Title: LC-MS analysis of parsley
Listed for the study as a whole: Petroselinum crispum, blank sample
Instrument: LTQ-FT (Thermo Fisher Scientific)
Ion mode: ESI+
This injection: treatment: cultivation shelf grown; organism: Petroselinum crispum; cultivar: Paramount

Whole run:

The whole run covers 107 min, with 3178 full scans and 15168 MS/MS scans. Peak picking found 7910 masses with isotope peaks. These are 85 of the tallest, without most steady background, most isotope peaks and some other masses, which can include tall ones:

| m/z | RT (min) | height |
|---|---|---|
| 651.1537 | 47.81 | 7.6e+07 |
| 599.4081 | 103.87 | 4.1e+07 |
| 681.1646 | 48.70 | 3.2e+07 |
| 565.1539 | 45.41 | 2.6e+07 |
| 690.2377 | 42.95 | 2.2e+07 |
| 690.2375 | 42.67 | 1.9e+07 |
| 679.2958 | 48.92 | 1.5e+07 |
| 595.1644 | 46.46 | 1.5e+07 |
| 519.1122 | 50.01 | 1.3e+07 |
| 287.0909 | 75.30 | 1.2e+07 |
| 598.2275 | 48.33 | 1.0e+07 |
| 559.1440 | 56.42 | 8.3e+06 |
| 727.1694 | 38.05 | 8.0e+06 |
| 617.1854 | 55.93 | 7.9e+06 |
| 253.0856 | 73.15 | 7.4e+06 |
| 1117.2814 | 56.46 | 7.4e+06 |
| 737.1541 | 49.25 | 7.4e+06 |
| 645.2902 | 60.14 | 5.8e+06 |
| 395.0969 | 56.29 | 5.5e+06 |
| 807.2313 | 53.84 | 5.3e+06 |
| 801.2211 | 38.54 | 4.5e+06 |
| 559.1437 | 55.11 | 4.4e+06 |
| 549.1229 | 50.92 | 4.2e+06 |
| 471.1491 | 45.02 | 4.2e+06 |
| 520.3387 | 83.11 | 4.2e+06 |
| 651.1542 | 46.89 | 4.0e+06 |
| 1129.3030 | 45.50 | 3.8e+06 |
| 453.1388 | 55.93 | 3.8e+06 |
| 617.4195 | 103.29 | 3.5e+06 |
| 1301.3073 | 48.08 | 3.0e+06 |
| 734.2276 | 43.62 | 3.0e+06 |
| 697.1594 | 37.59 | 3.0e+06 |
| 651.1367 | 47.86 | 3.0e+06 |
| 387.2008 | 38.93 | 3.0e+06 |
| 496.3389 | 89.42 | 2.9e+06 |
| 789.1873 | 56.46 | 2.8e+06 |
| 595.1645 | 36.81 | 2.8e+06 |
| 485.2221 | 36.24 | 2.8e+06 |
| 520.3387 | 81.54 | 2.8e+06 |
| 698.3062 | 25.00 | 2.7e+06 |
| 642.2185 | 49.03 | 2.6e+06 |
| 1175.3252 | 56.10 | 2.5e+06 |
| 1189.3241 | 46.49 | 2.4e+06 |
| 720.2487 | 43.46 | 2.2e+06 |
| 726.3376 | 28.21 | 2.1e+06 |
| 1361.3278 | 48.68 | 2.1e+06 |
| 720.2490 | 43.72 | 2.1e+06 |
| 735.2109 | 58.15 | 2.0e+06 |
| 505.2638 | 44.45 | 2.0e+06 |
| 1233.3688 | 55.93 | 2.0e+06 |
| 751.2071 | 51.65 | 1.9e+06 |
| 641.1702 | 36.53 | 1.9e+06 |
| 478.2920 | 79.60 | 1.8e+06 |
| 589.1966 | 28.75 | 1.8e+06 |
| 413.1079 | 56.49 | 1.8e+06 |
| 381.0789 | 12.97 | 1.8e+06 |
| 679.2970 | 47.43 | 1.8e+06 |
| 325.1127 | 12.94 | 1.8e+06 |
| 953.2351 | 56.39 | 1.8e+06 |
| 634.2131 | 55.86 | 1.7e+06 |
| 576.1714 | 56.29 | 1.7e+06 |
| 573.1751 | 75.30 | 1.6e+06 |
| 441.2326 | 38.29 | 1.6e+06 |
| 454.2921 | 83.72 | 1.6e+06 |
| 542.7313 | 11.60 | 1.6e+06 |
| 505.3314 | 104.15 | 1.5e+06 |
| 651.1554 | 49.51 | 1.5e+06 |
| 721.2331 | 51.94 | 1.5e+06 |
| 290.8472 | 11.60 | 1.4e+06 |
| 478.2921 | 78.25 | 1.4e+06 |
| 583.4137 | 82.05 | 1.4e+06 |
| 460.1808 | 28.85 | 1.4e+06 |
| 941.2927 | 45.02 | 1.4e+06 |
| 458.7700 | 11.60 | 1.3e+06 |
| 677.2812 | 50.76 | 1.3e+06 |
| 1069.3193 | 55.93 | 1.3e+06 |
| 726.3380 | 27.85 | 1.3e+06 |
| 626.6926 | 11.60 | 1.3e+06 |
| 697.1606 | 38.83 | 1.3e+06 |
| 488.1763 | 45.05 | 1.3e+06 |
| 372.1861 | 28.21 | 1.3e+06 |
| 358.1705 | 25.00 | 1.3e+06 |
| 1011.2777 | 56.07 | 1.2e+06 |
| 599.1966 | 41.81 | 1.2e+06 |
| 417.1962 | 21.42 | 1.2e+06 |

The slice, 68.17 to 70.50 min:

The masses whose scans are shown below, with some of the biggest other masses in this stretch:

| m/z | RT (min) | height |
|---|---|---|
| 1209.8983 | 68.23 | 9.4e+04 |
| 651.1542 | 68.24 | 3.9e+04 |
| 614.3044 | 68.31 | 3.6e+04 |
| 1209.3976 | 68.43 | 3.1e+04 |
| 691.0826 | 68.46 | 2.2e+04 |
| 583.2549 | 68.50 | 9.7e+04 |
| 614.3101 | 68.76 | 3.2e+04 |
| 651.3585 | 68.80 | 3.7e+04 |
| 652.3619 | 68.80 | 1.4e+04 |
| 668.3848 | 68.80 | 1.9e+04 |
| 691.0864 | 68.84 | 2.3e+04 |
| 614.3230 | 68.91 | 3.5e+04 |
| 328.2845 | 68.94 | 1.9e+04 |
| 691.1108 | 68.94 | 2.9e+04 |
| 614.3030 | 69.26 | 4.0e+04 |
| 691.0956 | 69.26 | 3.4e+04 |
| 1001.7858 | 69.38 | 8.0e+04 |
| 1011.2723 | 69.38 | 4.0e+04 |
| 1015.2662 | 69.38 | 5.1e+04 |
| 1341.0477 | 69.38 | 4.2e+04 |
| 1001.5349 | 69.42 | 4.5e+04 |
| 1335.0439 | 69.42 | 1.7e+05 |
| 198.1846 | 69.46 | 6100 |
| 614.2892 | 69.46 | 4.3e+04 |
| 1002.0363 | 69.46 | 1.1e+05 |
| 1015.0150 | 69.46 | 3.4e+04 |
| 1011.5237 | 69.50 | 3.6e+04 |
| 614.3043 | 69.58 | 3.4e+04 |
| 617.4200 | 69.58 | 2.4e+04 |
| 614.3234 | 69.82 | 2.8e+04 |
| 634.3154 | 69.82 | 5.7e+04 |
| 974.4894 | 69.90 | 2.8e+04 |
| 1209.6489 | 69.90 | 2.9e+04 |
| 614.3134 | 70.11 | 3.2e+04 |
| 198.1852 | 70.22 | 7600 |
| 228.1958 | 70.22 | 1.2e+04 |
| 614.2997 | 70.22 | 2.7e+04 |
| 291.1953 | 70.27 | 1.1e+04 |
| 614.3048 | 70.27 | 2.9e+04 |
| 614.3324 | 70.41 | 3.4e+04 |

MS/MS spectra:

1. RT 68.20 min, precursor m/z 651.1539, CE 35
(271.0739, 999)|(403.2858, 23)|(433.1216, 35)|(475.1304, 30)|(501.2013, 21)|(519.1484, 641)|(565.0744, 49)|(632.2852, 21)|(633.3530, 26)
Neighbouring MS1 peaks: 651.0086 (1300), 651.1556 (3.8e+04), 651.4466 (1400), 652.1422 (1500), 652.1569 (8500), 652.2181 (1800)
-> Ion formula C29H31O17+; adduct and structure open. This scan alone may not settle the call.

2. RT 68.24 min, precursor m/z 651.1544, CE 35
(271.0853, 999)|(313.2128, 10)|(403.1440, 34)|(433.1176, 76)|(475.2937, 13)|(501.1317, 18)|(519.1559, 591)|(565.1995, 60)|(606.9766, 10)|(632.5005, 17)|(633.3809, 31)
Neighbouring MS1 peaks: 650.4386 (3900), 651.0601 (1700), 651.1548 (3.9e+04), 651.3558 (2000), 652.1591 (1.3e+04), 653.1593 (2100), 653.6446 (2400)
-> Ion formula C29H31O17+; adduct and structure open. This scan alone may not settle the call. Much of the strong signal is not assigned to this ion.

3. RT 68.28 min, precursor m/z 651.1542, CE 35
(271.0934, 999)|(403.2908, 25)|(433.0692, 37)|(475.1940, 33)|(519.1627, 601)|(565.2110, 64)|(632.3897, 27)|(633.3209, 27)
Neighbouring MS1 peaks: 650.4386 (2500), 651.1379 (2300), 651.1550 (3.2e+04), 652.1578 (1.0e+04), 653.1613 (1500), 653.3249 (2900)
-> Ion formula C29H31O17+; adduct and structure open. This scan alone may not settle the call. Much of the strong signal is not assigned to this ion.

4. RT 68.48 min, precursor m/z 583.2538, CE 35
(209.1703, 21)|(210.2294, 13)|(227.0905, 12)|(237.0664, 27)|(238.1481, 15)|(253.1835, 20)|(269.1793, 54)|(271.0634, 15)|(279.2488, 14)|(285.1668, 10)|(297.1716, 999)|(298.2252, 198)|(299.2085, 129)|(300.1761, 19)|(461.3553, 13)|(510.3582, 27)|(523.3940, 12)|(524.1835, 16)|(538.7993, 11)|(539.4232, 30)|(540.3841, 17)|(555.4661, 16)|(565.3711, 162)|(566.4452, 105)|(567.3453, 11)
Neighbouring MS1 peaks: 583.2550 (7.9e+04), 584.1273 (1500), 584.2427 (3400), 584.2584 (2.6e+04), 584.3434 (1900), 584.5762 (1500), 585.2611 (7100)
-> Formula candidates: C31H37F2N4O3S+ 0.17.

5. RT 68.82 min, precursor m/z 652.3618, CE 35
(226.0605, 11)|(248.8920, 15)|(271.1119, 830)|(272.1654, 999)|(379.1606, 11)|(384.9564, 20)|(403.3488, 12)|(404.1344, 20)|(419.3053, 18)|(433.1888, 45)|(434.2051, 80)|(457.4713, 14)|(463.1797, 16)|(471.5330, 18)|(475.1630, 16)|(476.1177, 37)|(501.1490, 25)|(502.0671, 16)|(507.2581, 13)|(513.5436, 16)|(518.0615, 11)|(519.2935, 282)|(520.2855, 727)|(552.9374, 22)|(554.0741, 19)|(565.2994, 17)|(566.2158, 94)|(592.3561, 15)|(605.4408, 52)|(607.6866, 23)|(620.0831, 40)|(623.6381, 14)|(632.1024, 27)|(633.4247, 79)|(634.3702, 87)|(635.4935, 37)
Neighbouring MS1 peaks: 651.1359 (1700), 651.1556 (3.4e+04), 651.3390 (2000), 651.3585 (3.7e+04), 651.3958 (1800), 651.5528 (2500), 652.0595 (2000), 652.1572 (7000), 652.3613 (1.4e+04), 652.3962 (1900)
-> Formula candidates: C41H50NO6+ 0.29.

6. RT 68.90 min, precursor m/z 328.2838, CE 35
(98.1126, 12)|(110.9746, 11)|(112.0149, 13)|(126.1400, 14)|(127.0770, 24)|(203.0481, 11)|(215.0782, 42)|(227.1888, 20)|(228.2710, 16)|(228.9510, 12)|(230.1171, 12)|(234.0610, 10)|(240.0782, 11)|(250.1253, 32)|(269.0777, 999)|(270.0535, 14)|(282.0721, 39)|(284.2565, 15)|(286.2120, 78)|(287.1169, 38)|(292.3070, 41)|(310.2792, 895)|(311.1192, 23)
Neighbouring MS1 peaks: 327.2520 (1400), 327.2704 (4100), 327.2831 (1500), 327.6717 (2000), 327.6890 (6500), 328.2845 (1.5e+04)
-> Tentative composition C19H38NO3+. This scan alone may not settle the call. Much of the strong signal is not assigned to this ion.

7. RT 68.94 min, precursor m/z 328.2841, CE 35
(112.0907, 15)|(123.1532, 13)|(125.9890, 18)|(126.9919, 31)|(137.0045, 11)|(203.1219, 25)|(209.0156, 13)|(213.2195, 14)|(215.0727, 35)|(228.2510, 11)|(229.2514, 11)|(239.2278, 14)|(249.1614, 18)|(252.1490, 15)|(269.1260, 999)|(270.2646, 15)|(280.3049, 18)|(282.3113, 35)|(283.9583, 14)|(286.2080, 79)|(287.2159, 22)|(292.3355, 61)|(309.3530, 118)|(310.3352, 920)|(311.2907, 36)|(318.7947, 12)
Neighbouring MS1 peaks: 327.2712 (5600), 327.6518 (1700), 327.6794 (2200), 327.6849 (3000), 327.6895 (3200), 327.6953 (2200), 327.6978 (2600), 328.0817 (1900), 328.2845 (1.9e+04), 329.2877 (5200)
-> Tentative composition C19H38NO3+. This scan alone may not settle the call. Much of the strong signal is not assigned to this ion. The spectrum may be mixed.

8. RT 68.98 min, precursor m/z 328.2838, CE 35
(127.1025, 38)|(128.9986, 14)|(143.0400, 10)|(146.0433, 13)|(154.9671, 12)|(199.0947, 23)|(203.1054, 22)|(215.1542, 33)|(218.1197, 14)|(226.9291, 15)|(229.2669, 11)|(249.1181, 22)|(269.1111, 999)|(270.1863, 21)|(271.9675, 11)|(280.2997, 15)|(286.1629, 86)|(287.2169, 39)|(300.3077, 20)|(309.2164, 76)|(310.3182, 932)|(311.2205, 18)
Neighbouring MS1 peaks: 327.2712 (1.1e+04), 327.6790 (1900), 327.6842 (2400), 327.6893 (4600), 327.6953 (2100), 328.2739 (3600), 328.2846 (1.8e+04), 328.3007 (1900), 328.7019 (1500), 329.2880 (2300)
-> Tentative composition C19H38NO3+. This scan alone may not settle the call. Much of the strong signal is not assigned to this ion. The spectrum may be mixed.

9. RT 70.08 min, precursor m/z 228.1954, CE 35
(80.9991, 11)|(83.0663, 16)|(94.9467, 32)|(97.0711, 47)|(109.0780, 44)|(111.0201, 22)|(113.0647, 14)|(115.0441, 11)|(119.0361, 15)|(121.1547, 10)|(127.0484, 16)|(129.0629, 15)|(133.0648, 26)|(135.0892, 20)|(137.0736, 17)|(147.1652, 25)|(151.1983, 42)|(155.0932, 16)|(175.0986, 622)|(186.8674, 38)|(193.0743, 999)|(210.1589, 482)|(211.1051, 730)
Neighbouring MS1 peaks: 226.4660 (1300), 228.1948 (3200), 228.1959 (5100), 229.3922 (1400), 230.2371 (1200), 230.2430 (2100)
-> Tentative composition C13H26NO2+. Much of the strong signal is not assigned to this ion.

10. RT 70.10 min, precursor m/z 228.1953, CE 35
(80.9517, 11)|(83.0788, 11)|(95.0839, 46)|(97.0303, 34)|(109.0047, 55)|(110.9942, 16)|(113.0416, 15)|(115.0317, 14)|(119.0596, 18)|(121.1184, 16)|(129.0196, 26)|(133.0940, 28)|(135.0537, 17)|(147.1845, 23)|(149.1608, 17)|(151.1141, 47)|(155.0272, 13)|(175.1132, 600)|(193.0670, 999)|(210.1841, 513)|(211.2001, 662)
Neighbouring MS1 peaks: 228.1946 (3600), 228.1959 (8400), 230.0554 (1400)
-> Tentative composition C13H26NO2+. This scan alone may not settle the call. Much of the strong signal is not assigned to this ion.

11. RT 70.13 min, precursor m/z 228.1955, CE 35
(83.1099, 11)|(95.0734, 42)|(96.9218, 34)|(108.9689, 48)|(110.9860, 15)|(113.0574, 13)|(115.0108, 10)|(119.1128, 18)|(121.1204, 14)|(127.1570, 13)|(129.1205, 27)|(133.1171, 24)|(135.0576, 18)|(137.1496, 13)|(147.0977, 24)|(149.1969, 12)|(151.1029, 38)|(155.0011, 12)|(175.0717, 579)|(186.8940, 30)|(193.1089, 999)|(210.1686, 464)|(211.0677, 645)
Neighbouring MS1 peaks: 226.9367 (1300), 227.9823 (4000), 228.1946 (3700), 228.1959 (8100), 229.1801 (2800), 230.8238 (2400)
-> Tentative composition C13H26NO2+. Much of the strong signal is not assigned to this ion.

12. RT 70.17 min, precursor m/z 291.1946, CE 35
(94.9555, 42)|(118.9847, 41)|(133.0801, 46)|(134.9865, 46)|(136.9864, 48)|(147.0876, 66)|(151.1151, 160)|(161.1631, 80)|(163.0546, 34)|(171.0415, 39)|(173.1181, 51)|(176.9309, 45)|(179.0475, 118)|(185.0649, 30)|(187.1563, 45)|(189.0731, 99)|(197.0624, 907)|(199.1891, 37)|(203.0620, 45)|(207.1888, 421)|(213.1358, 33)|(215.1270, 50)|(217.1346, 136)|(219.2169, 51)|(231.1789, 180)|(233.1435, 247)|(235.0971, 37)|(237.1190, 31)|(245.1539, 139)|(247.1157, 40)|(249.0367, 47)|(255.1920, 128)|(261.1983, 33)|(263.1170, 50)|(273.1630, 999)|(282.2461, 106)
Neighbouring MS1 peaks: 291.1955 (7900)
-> Ion formula C18H27O3+; adduct and structure open. This scan alone may not settle the call. Much of the strong signal is not assigned to this ion.

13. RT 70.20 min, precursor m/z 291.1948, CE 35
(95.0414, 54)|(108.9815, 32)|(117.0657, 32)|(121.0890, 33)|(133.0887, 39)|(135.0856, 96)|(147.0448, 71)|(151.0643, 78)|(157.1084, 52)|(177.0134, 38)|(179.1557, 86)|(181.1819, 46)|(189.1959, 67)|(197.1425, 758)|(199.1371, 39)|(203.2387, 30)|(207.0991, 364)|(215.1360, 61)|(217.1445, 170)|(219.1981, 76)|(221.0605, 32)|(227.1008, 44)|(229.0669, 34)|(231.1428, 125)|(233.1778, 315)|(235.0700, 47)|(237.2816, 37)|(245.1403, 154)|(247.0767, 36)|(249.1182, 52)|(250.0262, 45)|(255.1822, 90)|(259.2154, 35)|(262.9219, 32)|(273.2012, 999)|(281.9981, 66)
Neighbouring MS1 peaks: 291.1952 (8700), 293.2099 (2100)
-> Ion formula C18H27O3+; adduct and structure open. This scan alone may not settle the call. Much of the strong signal is not assigned to this ion.

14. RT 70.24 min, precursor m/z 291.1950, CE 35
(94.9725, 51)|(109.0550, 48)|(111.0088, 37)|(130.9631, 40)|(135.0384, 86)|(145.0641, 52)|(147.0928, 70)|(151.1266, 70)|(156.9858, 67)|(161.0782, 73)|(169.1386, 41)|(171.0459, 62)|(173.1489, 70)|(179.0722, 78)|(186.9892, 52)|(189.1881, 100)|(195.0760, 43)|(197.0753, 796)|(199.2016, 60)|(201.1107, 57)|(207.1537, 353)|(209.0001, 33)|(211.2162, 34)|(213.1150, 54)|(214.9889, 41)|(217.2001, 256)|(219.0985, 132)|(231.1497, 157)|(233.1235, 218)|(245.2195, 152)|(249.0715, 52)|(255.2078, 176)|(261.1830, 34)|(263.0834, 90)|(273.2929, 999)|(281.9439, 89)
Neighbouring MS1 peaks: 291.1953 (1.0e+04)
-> Ion formula C18H27O3+; adduct and structure open. This scan alone may not settle the call. Much of the strong signal is not assigned to this ion.

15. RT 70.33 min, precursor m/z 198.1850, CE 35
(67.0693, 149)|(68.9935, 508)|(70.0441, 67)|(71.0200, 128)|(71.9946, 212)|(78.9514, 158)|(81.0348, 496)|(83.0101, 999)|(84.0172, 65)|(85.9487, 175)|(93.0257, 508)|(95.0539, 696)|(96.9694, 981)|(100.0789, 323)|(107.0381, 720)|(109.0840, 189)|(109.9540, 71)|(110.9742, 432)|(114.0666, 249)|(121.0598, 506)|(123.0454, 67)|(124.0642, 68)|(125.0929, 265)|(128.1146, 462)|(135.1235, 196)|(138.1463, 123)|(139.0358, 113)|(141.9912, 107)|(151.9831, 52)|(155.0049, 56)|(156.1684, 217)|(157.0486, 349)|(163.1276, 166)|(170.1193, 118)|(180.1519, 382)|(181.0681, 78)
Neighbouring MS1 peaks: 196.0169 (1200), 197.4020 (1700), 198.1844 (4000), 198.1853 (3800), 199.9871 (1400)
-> Tentative composition C12H24NO+. Much of the strong signal is not assigned to this ion. The spectrum may be mixed.

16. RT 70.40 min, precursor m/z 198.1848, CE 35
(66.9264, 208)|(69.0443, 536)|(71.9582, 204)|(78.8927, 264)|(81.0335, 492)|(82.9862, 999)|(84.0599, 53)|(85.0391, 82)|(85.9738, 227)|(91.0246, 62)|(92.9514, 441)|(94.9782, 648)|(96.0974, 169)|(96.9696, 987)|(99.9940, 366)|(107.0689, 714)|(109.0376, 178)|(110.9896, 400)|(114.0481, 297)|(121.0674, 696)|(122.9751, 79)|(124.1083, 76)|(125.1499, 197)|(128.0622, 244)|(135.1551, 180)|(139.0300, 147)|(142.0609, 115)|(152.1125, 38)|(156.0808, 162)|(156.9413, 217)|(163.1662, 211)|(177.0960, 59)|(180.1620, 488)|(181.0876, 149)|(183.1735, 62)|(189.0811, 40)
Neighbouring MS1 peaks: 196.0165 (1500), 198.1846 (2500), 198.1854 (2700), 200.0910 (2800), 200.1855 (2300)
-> Tentative composition C12H24NO+. Much of the strong signal is not assigned to this ion.

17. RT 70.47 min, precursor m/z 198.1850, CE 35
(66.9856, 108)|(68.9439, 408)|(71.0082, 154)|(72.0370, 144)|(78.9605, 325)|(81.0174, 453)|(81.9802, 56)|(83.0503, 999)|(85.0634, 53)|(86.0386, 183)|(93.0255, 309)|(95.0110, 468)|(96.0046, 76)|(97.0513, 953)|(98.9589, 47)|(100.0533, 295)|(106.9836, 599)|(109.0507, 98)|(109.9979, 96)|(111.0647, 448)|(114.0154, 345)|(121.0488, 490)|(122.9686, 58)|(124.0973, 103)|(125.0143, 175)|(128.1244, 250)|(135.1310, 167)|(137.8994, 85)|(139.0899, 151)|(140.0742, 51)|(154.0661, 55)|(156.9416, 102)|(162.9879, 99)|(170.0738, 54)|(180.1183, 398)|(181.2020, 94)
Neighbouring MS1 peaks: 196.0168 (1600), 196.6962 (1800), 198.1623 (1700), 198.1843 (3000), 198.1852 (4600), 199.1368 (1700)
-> Tentative composition C12H24NO+. Much of the strong signal is not assigned to this ion. The spectrum may be mixed.

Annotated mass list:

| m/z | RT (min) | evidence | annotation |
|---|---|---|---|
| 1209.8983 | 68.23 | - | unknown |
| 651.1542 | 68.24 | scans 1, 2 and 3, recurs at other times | probably C29H31O17+ (perhaps background, or a peak's tail) |
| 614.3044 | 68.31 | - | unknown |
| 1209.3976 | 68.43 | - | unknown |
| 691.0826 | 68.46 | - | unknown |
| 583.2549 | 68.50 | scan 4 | unknown |
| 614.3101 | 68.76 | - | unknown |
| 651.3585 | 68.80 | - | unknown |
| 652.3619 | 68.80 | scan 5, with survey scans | probably an isotope peak of 651.3585 |
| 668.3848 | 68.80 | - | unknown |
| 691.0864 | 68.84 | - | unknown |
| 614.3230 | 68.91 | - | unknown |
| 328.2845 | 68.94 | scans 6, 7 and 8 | tentatively C19H38NO3+ (the spectrum may be mixed) |
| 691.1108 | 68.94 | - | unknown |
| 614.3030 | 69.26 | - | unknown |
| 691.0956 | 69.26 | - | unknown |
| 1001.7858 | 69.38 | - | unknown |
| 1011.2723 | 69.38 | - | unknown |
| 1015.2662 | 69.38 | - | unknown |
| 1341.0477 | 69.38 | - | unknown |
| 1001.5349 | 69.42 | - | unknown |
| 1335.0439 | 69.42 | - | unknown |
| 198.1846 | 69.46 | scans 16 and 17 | tentatively C12H24NO+ (the spectrum may be mixed) |
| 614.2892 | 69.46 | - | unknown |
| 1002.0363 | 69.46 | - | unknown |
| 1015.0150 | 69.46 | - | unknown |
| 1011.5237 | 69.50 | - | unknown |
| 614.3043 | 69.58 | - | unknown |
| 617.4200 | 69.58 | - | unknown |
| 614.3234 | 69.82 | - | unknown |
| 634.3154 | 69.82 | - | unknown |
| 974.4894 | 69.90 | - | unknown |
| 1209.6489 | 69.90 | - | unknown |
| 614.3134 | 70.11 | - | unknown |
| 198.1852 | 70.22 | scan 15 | tentatively C12H24NO+ (the spectrum may be mixed) |
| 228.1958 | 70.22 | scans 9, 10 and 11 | tentatively C13H26NO2+ (the spectrum may be mixed) |
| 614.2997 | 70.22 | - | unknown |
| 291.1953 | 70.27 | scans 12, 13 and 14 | probably C18H27O3+ (the spectrum may be mixed) |
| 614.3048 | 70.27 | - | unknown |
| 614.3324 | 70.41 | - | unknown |